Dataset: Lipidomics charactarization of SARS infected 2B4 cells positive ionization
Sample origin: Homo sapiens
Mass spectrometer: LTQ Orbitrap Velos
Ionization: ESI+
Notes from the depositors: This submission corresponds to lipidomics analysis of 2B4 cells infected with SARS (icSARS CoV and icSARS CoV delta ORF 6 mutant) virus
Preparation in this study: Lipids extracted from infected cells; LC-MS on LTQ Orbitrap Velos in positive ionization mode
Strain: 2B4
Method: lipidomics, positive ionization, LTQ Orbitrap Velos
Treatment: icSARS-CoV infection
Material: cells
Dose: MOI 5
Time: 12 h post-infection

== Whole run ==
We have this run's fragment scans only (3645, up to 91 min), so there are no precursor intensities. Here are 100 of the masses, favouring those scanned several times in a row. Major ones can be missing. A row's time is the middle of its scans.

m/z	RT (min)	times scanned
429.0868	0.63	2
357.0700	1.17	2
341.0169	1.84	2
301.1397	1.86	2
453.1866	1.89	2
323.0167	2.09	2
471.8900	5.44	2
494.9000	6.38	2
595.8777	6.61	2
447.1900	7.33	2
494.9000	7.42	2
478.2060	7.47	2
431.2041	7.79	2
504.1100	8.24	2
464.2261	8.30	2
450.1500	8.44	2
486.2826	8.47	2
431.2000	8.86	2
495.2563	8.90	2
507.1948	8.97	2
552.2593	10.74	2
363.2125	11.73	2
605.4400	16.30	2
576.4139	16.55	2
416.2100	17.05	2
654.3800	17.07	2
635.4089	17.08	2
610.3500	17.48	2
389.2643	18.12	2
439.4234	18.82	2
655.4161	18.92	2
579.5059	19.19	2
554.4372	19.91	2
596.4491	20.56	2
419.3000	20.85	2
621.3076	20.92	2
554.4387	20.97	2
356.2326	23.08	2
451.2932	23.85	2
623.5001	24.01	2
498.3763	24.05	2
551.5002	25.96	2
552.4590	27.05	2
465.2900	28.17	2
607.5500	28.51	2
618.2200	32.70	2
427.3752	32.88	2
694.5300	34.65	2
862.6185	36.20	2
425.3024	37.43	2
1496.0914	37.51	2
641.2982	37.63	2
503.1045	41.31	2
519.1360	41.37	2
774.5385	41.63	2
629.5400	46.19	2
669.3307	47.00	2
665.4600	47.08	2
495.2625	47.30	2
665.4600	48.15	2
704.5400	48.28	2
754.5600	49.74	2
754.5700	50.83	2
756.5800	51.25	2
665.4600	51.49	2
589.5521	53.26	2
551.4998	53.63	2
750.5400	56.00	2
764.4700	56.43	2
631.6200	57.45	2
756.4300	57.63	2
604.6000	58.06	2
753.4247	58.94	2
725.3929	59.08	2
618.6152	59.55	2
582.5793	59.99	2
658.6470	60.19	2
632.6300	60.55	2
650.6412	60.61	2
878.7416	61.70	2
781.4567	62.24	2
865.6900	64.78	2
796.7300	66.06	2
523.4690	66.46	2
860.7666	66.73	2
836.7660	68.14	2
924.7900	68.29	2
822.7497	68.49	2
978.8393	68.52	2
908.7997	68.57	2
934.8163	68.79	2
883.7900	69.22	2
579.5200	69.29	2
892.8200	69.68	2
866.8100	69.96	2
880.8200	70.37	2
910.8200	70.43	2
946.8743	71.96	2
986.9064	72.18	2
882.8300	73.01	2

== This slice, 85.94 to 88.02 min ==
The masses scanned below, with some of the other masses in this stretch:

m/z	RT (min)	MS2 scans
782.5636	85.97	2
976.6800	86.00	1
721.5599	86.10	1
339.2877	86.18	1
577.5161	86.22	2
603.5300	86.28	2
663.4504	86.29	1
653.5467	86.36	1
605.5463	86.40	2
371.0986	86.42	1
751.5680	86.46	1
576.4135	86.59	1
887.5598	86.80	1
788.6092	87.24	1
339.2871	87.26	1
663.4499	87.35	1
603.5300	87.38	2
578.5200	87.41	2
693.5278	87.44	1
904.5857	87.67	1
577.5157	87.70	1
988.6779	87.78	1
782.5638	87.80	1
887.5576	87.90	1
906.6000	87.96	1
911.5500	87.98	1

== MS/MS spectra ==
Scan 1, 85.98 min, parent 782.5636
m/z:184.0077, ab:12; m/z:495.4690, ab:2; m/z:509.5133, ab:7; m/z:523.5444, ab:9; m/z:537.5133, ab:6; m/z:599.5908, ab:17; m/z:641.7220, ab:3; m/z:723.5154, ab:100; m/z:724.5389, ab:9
A weak lead: PC 34:1, C42H82NO8P, [M+Na]+. A better scan would help confirm this.

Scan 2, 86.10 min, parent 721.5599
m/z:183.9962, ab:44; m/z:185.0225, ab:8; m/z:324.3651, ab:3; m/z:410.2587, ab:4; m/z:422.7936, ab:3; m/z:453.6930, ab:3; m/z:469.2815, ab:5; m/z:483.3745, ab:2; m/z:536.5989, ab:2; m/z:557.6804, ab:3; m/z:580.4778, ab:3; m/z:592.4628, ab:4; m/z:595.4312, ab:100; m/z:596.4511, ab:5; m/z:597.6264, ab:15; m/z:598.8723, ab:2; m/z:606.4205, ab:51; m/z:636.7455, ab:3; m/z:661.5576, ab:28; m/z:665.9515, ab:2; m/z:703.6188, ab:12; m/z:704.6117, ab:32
Best ion formula, uncertain: C42H78N2O5P+. A better scan would help confirm this.

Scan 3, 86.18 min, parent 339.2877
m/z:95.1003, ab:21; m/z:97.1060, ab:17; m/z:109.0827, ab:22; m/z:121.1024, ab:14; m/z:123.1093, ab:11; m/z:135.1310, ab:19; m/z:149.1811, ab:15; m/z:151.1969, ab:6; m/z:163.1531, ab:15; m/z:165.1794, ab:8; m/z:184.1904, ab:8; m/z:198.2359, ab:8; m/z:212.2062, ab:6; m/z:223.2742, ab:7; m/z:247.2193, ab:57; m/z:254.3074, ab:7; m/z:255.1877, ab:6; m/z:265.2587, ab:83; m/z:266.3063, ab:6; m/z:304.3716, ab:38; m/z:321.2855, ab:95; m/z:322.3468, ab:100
Composition C21H39O3+; not identified further. A better scan would help confirm this. Some main peaks are unassigned, so the spectrum may be mixed.

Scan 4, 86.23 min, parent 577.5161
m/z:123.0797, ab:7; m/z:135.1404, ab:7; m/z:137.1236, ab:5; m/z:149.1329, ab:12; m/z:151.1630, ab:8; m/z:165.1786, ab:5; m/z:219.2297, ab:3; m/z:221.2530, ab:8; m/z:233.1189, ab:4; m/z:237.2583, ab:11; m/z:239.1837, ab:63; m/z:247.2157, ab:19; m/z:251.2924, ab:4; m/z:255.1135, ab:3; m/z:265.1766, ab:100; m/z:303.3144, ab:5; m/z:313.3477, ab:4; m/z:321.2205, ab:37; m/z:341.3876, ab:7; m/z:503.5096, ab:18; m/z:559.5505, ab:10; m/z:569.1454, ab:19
Best ion formula, uncertain: C37H69O4+.

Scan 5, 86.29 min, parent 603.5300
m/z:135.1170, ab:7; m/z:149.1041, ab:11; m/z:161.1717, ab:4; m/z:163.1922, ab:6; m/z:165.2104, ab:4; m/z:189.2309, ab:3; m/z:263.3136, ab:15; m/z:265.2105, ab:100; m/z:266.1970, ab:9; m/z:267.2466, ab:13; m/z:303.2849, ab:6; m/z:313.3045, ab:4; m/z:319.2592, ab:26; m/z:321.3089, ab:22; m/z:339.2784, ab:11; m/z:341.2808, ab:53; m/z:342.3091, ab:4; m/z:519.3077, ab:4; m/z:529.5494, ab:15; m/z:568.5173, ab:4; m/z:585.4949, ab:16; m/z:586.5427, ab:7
Best ion formula, uncertain: C39H71O4+. A better scan would help confirm this. Some main peaks are unassigned, so the spectrum may be mixed.

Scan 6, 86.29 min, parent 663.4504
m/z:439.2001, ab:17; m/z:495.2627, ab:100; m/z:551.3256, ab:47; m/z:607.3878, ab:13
Mass differences fit C4H8 to 607.3878. Assigned product ions: 551.3256 C34H48O4P+, 495.2627 C30H40O4P+. Likely Tris(2,4-di-tert-butylphenyl)phosphate, CC(C)(C)c1ccc(OP(=O)(Oc2ccc(C(C)(C)C)cc2C(C)(C)C)Oc2ccc(C(C)(C)C)cc2C(C)(C)C)c(C(C)(C)C)c1 or a close isomer (C42H63O4P, [M+H]+).
Structure candidates for C42H63O4P [M+H]+, most likely first:
- 0.43 Tris(2,4-di-tert-butylphenyl)phosphate, CC(C)(C)c1ccc(OP(=O)(Oc2ccc(C(C)(C)C)cc2C(C)(C)C)Oc2ccc(C(C)(C)C)cc2C(C)(C)C)c(C(C)(C)C)c1
- 0.04 tris(3,5-ditert-butylphenyl) phosphate, CC(C)(C)c1cc(OP(=O)(Oc2cc(C(C)(C)C)cc(C(C)(C)C)c2)Oc2cc(C(C)(C)C)cc(C(C)(C)C)c2)cc(C(C)(C)C)c1
- 0.53 something else

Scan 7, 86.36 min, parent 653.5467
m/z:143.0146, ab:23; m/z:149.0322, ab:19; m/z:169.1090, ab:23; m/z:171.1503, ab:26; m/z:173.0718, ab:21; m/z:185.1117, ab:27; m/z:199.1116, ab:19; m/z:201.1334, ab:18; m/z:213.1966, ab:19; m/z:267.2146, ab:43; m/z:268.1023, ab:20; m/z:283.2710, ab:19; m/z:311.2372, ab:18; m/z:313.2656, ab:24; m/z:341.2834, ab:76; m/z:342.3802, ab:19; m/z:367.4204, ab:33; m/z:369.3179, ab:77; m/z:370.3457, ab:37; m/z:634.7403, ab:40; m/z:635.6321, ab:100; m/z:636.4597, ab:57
Fragment formulas: 341.2834 C24H37O+, 199.1116 C14H15O+. Best ion formula, uncertain: C43H73O4+. Some main peaks are unassigned, so the spectrum may be mixed.

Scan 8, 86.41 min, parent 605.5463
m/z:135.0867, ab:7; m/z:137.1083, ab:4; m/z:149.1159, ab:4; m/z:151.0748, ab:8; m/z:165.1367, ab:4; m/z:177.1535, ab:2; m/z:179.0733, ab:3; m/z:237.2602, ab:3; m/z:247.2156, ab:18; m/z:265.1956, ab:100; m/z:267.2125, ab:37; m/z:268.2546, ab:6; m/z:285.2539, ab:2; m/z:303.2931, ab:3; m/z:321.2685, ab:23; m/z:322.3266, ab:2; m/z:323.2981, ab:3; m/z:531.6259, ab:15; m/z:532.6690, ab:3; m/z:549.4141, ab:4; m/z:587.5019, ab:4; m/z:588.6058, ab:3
Best ion formula, uncertain: C39H73O4+. A better scan would help confirm this.

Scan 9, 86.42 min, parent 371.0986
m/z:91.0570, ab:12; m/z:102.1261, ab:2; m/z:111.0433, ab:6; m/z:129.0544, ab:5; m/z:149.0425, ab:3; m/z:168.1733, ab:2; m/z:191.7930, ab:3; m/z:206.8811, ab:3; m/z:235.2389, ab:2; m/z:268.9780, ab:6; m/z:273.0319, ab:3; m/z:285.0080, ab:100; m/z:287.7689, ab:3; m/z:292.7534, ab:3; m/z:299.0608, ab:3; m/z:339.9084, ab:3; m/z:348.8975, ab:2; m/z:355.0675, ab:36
Small ions: 129.0544 C6H9O3+, 111.0433 C6H7O2+.

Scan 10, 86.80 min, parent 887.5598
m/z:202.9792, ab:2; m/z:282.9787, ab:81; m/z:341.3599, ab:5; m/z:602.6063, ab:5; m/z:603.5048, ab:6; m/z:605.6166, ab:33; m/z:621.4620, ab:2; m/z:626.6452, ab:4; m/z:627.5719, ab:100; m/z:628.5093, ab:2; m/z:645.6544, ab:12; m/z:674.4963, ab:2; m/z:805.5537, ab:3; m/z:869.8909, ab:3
Best ion formula, uncertain: C47H84O13P+. A better scan would help confirm this.

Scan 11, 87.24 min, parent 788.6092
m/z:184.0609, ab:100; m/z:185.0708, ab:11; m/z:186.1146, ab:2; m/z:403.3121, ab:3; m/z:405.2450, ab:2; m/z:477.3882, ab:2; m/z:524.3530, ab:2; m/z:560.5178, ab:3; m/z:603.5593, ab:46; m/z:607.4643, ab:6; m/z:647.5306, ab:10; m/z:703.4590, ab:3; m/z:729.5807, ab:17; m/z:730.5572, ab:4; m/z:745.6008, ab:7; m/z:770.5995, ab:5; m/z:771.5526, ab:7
Best ion formula, uncertain: C44H87NO8P+. A better scan would help confirm this.

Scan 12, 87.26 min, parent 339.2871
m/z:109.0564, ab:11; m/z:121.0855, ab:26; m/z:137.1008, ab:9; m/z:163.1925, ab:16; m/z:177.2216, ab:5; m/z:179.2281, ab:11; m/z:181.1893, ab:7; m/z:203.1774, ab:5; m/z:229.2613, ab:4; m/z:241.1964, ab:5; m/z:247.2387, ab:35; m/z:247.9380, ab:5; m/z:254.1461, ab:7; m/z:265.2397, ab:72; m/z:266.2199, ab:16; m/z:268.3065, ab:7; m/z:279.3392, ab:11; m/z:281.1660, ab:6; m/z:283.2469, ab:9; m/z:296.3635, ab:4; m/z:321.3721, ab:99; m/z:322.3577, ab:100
Composition C21H39O3+; not identified further. A better scan would help confirm this. Some main peaks are unassigned, so the spectrum may be mixed.

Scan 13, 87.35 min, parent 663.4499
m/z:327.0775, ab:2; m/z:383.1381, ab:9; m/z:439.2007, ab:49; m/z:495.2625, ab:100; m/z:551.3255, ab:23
Assigned ions: 551.3255 C34H48O4P+, 495.2625 C30H40O4P+, 439.2007 C26H32O4P+, 383.1381 C22H24O4P+. Likely Tris(2,4-di-tert-butylphenyl)phosphate, CC(C)(C)c1ccc(OP(=O)(Oc2ccc(C(C)(C)C)cc2C(C)(C)C)Oc2ccc(C(C)(C)C)cc2C(C)(C)C)c(C(C)(C)C)c1 or a close isomer (C42H63O4P, [M+H]+).
Structure candidates for C42H63O4P [M+H]+, most likely first:
- 0.43 Tris(2,4-di-tert-butylphenyl)phosphate, CC(C)(C)c1ccc(OP(=O)(Oc2ccc(C(C)(C)C)cc2C(C)(C)C)Oc2ccc(C(C)(C)C)cc2C(C)(C)C)c(C(C)(C)C)c1
- 0.03 tris(3,5-ditert-butylphenyl) phosphate, CC(C)(C)c1cc(OP(=O)(Oc2cc(C(C)(C)C)cc(C(C)(C)C)c2)Oc2cc(C(C)(C)C)cc(C(C)(C)C)c2)cc(C(C)(C)C)c1
- 0.54 something else

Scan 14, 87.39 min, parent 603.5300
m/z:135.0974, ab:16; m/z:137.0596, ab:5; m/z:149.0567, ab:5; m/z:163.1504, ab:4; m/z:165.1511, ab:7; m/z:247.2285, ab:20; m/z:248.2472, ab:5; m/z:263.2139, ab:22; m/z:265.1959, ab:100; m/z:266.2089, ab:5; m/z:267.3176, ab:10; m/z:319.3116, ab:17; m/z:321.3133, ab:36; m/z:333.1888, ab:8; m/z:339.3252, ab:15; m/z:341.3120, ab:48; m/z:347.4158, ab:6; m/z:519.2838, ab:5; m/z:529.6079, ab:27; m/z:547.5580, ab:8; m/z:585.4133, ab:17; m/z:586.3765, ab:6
Composition C39H71O4+; not identified further. A better scan would help confirm this.

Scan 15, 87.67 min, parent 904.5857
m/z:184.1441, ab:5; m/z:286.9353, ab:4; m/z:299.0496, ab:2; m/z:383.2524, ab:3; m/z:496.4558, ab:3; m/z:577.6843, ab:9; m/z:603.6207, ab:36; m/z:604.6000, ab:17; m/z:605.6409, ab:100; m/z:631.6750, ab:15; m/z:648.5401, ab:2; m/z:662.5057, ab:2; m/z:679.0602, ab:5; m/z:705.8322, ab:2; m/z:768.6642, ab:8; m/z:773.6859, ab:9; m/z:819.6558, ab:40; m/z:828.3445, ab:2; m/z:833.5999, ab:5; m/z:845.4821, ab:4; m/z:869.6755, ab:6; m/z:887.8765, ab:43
Best ion formula, uncertain: C47H87NO13P+.

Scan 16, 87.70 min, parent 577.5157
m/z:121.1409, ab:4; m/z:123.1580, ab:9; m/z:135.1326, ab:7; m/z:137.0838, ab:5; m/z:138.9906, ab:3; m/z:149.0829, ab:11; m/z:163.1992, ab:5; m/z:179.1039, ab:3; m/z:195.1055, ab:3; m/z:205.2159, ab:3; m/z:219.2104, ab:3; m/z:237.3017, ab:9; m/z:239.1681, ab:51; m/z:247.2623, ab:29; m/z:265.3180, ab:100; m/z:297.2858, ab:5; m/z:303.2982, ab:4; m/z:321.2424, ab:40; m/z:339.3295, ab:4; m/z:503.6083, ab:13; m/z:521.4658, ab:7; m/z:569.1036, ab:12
Best ion formula, uncertain: C37H69O4+. A better scan would help confirm this.

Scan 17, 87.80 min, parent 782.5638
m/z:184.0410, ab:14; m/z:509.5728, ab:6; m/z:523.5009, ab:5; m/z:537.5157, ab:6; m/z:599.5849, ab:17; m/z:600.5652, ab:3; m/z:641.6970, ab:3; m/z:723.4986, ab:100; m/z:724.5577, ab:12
Best ion formula, uncertain: C44H81NO8P+. A better scan would help confirm this.

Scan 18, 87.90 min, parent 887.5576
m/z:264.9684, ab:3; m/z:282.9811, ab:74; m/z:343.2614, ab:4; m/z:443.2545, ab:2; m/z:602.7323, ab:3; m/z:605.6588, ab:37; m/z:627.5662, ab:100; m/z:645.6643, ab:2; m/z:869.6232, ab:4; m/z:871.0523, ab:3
Best ion formula, uncertain: C47H84O13P+. A better scan would help confirm this.

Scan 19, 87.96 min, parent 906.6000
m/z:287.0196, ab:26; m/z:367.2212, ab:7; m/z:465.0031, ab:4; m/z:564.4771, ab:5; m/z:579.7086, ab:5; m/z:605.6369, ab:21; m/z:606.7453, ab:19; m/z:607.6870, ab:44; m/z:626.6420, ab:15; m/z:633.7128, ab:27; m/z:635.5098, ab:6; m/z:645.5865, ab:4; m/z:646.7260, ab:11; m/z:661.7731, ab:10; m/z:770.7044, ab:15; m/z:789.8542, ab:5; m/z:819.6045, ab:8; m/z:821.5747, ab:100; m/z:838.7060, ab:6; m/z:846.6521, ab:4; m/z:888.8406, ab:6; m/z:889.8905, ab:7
Best ion formula, uncertain: C47H89NO13P+. Another ion of the same compound would help confirm this.

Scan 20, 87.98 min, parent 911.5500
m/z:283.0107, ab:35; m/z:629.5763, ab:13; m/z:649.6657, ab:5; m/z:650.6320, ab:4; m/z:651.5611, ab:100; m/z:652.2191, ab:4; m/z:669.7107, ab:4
A weak lead: PI 38:4, C47H83O13P, [M+Na]+. The selected precursor is its M+2 isotope peak.

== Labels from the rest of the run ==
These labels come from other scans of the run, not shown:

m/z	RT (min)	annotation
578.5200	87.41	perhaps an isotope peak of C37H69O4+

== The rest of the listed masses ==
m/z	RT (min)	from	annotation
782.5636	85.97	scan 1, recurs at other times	tentatively PC 34:1, C42H82NO8P [M+Na]+ (perhaps background, or a peak's tail)
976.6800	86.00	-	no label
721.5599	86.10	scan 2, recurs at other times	tentatively C42H78N2O5P+ (perhaps background, or a peak's tail)
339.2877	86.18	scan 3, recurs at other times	probably C21H39O3+ (the spectrum may be mixed) (perhaps background, or a peak's tail)
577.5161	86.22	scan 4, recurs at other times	tentatively C37H69O4+ (perhaps background, or a peak's tail)
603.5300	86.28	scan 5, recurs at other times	tentatively C39H71O4+ (the spectrum may be mixed) (perhaps background, or a peak's tail)
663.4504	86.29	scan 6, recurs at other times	likely Tris(2,4-di-tert-butylphenyl)phosphate or an isomer, C42H63O4P [M+H]+, usually a lab contaminant (perhaps background, or a peak's tail)
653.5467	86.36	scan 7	tentatively C43H73O4+ (the spectrum may be mixed)
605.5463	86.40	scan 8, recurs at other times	tentatively C39H73O4+ (perhaps background, or a peak's tail)
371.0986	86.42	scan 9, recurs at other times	no label (perhaps background, or a peak's tail)
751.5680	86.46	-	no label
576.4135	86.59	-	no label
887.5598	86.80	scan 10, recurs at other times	tentatively C47H84O13P+ (perhaps background, or a peak's tail)
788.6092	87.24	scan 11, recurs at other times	tentatively C44H87NO8P+ (perhaps background, or a peak's tail)
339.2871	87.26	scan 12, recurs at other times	probably C21H39O3+ (the spectrum may be mixed) (perhaps background, or a peak's tail)
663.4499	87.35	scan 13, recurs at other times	likely Tris(2,4-di-tert-butylphenyl)phosphate or an isomer, C42H63O4P [M+H]+, usually a lab contaminant (perhaps background, or a peak's tail)
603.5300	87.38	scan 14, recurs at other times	probably C39H71O4+ (perhaps background, or a peak's tail)
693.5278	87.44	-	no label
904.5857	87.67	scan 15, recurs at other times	tentatively C47H87NO13P+ (perhaps background, or a peak's tail)
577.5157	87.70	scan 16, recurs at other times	tentatively C37H69O4+ (perhaps background, or a peak's tail)
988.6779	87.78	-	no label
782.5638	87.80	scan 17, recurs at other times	tentatively C44H81NO8P+ (perhaps background, or a peak's tail)
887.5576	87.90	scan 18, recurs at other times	tentatively C47H84O13P+ (perhaps background, or a peak's tail)
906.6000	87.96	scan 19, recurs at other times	tentatively C47H89NO13P+ (perhaps background, or a peak's tail)
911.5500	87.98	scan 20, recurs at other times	perhaps an isotope peak of C47H83NaO13P+ (perhaps background, or a peak's tail)